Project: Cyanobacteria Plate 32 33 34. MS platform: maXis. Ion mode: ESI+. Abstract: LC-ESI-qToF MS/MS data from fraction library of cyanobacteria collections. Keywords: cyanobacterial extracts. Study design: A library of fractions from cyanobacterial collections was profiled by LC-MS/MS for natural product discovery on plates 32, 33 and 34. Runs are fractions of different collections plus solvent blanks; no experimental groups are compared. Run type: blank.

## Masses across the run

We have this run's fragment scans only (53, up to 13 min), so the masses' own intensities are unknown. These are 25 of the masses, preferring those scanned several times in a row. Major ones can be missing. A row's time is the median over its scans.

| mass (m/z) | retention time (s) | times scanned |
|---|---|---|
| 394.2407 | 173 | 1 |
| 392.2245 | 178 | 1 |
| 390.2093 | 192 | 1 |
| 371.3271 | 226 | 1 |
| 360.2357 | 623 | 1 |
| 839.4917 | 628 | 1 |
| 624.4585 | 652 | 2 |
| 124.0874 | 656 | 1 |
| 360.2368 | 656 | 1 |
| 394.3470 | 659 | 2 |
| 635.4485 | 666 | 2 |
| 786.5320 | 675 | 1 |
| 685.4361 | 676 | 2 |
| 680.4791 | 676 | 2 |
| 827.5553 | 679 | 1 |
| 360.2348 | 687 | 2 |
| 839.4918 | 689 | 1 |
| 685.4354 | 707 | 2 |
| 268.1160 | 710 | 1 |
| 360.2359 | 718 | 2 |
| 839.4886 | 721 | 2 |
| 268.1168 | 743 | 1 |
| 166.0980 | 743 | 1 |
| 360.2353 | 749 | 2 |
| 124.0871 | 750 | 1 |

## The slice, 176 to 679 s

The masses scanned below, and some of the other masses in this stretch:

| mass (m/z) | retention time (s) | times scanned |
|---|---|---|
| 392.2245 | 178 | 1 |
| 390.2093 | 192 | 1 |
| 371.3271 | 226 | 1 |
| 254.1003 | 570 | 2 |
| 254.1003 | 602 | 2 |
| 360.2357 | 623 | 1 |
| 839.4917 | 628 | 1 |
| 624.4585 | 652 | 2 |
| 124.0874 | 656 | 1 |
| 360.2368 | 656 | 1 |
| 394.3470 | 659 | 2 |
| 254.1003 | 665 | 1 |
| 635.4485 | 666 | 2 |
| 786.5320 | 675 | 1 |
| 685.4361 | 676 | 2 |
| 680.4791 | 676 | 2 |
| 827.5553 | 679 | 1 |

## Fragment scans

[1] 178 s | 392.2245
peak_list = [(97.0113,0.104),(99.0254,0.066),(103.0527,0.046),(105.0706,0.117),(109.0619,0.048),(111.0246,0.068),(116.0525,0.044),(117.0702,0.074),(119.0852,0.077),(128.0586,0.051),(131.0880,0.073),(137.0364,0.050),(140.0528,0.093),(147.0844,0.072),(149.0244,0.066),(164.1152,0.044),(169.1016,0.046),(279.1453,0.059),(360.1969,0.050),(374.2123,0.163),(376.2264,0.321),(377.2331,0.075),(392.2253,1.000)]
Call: Neutral losses: H2O to 374.2123, CH4O to 360.1969. By mass alone: 169.1016 C13H13+, 119.0852 C9H11+, 117.0702 C9H9+, 105.0706 C8H9+. No formula scored well. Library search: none.

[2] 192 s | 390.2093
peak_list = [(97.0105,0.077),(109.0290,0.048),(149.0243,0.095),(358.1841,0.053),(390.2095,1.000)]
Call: Best ion formula, uncertain: C22H32NO3S+. This ion alone may not settle the call. Estimated probability 0.61.
Assigned peaks:
  97.0105 C5H5S+
  109.0290 C6H5O2+
  149.0243 C8H5O3+
  358.1841 C21H28NO2S+ loss of CH4O
  390.2095 C22H32NO3S+ (precursor)

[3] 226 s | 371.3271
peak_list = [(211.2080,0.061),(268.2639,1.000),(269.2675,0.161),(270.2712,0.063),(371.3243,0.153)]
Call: Best ion formula, uncertain: C21H43N2O3+. Estimated probability 0.77.
Assigned peaks:
  268.2639 C17H34NO+
  371.3243 C21H43N2O3+ (precursor)

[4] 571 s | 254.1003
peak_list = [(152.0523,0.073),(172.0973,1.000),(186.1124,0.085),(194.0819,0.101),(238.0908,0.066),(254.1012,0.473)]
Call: Ion C10H17NNaO5+, likely [M+Na]+ of C10H17NO5; structure open. Estimated probability 0.89. Class: Carboxylic acids and derivatives.
Ranked candidates for C10H17NO5 [M+Na]+:
  2-[acetyl(2-acetyloxyethyl)amino]ethyl acetate, CC(=O)OCCN(CCOC(C)=O)C(C)=O, p=42%
  (2-acetamido-3-acetyloxybutyl) acetate, CC(=O)NC(COC(C)=O)C(C)OC(C)=O, p=4%
  CC(=O)OCC(COC(C)=O)N(C)C(C)=O (in silico), p=3%
  none of these, p=51%
Assigned peaks:
  172.0973 C8H14NO3+ loss of C2H3NaO2
  186.1124 C9H16NO3+ loss of CHNaO2
  194.0819 C10H12NO3+
  254.1012 C10H17NNaO5+ (precursor)

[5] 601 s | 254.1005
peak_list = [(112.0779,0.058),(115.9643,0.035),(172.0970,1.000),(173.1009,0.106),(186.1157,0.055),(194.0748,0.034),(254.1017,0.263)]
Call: Best ion formula, uncertain: C12H16NO5+. Possibly formed in the source. Estimated probability 0.62.
Assigned peaks:
  172.0970 C8H14NO3+ loss of C4H2O2
  254.1017 C12H16NO5+ (precursor)

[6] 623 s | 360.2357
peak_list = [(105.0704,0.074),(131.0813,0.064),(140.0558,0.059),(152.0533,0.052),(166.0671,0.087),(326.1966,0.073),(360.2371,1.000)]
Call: Best ion formula, uncertain: C22H34NOS+. A better scan would help confirm this.

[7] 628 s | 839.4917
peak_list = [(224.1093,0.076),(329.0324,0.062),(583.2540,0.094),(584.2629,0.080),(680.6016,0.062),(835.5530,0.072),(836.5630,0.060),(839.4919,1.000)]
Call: Best ion formula, uncertain: C46H72NaO12+.

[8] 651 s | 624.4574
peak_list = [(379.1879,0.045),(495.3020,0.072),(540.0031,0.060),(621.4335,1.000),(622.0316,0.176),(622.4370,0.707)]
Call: Ranked ion formulas (unconfirmed): C46H58N+ 0.09. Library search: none.

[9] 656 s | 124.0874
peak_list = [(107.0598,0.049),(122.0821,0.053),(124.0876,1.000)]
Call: The ion is C6H10N3+. A better scan would help confirm this.

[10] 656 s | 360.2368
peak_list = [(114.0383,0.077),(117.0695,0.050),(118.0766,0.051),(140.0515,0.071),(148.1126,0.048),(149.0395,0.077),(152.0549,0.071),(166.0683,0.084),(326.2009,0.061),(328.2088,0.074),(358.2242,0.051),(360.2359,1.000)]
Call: Tentatively Curacin D, C=CCC(CCC=CC=CCCC=CC1CSC(C2CC2C)=N1)OC or a related isomer (C22H33NOS, [M+H]+). Estimated probability 0.57.
Assigned peaks:
  117.0695 C9H9+
  118.0766 C9H10+•
  148.1126 C10H14N+
  166.0683 C9H12NS+
  328.2088 C21H30NS+ loss of CH4O
  360.2359 C22H34NOS+ (precursor)

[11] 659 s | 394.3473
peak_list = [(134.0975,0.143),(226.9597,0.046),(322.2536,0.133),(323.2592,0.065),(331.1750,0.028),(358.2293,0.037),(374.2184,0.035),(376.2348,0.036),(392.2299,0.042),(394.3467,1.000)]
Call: The ion is C28H44N+. A better scan would help confirm this.

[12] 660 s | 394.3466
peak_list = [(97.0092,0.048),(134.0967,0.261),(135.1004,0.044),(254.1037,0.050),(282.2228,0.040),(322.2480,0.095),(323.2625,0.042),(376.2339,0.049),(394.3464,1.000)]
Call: Tentatively DODPA, CC(C)(C)CC(C)(C)c1ccc(Nc2ccc(C(C)(C)CC(C)(C)C)cc2)cc1 (C28H43N, [M+H]+). A better scan would help confirm this. Estimated probability 0.64.
Ranked candidates for C28H43N [M+H]+:
  DODPA, CC(C)(C)CC(C)(C)c1ccc(Nc2ccc(C(C)(C)CC(C)(C)C)cc2)cc1, p=64%
  none of these, p=36%
Assigned peaks:
  134.0967 C9H12N+
  282.2228 C20H28N+
  323.2625 C23H33N+•
  394.3464 C28H44N+ (precursor)

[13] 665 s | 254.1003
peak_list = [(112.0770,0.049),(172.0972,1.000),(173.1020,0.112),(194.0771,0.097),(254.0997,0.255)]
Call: Ion C10H17NNaO5+, likely [M+Na]+ of C10H17NO5; structure open. Estimated probability 0.71. Class: Carboxylic acids and derivatives. A better scan would help confirm this.
Ranked candidates for C10H17NO5 [M+Na]+:
  2-[acetyl(2-acetyloxyethyl)amino]ethyl acetate, CC(=O)OCCN(CCOC(C)=O)C(C)=O, p=25%
  CC(=O)OC1CN2CCC(O)C2C(O)C1O, p=5%
  (2-acetamido-3-acetyloxy-2-methylpropyl) acetate, CC(=O)NC(C)(COC(C)=O)COC(C)=O, p=3%
  none of these, p=67%
Assigned peaks:
  172.0972 C8H14NO3+ loss of C2H3NaO2
  254.0997 C10H17NNaO5+ (precursor)

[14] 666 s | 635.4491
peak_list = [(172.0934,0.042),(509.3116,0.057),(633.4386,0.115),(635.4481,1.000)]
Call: Best ion formula, uncertain: C35H64NaO8+. A better scan would help confirm this.

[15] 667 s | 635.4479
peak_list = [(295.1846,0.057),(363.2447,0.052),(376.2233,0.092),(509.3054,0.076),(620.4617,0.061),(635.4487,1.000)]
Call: Best ion formula, uncertain: C35H64NaO8+. A better scan would help confirm this.

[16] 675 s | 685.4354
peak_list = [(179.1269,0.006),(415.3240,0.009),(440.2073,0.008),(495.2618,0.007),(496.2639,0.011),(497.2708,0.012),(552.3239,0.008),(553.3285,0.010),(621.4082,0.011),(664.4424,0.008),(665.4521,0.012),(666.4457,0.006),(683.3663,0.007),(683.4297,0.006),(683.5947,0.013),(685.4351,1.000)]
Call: Best ion formula, uncertain: C42H63NaO4P+. This ion alone may not settle the call.

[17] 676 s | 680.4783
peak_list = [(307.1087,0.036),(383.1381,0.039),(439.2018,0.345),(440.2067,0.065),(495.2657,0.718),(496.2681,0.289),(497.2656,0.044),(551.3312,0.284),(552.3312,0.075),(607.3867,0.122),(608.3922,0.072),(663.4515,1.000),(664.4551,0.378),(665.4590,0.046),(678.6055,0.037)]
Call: [M+NH4]+ of C42H63O4P, probably Tris(2,4-di-tert-butylphenyl)phosphate, CC(C)(C)c1ccc(OP(=O)(Oc2ccc(C(C)(C)C)cc2C(C)(C)C)Oc2ccc(C(C)(C)C)cc2C(C)(C)C)c(C(C)(C)C)c1. Estimated probability 0.78. Class: Organic phosphoric acids and derivatives.
Ranked candidates for C42H63O4P [M+NH4]+:
  Tris(2,4-di-tert-butylphenyl)phosphate, CC(C)(C)c1ccc(OP(=O)(Oc2ccc(C(C)(C)C)cc2C(C)(C)C)Oc2ccc(C(C)(C)C)cc2C(C)(C)C)c(C(C)(C)C)c1, p=78%
  none of these, p=22%
Assigned peaks:
  439.2018 C26H32O4P+
  495.2657 C30H40O4P+
  551.3312 C34H48O4P+
  607.3867 C38H56O4P+ loss of C4H11N
  663.4515 C42H64O4P+ loss of NH3

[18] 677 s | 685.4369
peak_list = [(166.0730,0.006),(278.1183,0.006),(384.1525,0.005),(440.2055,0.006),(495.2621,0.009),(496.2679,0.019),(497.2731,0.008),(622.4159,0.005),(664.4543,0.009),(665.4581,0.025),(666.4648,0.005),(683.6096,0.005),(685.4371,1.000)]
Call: Appears at about the same time as scan 17, and the two masses fit one molecule, C42H63O4P, as [M+NH4]+ there and [M+Na]+ here. So this ion is probably C42H63NaO4P+.

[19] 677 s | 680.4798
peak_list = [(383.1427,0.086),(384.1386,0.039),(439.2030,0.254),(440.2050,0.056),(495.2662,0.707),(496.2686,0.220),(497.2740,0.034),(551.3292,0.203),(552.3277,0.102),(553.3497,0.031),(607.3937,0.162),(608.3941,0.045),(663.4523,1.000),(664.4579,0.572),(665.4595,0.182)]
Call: [M+NH4]+ of C42H63O4P, probably Tris(2,4-di-tert-butylphenyl)phosphate, CC(C)(C)c1ccc(OP(=O)(Oc2ccc(C(C)(C)C)cc2C(C)(C)C)Oc2ccc(C(C)(C)C)cc2C(C)(C)C)c(C(C)(C)C)c1. Estimated probability 0.78. Class: Organic phosphoric acids and derivatives.
Ranked candidates for C42H63O4P [M+NH4]+:
  Tris(2,4-di-tert-butylphenyl)phosphate, CC(C)(C)c1ccc(OP(=O)(Oc2ccc(C(C)(C)C)cc2C(C)(C)C)Oc2ccc(C(C)(C)C)cc2C(C)(C)C)c(C(C)(C)C)c1, p=78%
  none of these, p=22%
Assigned peaks:
  383.1427 C22H24O4P+
  439.2030 C26H32O4P+
  495.2662 C30H40O4P+
  551.3292 C34H48O4P+
  607.3937 C38H56O4P+ loss of C4H11N
  663.4523 C42H64O4P+ loss of NH3
  664.4579 C42H65O4P+•

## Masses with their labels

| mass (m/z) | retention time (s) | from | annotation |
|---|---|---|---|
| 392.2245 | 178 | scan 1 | unknown |
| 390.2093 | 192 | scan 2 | tentatively C22H32NO3S+ |
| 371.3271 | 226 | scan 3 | tentatively C21H43N2O3+ |
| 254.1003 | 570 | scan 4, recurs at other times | probably C10H17NO5 [M+Na]+ (perhaps background, or a peak's tail) |
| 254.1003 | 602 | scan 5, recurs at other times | tentatively C12H16NO5+ (perhaps background, or a peak's tail) |
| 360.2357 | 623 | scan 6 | tentatively C22H34NOS+ |
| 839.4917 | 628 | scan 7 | tentatively C46H72NaO12+ |
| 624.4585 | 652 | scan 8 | unknown |
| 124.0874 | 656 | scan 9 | probably C6H10N3+ |
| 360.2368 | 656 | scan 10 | tentatively Curacin D or an isomer, C22H33NOS [M+H]+ |
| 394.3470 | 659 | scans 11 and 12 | tentatively DODPA, C28H43N [M+H]+, usually a lab contaminant |
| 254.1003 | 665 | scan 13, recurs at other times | probably C10H17NO5 [M+Na]+ (perhaps background, or a peak's tail) |
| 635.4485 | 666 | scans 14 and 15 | tentatively C35H64NaO8+ |
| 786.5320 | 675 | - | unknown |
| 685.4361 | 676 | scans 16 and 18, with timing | probably [M+Na]+ of the molecule that gives 680.4791 (likely Tris(2,4-di-tert-butylphenyl)phosphate), usually a lab contaminant |
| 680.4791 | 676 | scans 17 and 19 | likely Tris(2,4-di-tert-butylphenyl)phosphate, C42H63O4P [M+NH4]+, usually a lab contaminant |
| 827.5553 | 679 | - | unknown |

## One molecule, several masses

- At 676 s, 2 masses probably come from one molecule, likely Tris(2,4-di-tert-butylphenyl)phosphate (C42H63O4P), usually a lab contaminant: 680.4791 [M+NH4]+ and 685.4361 [M+Na]+.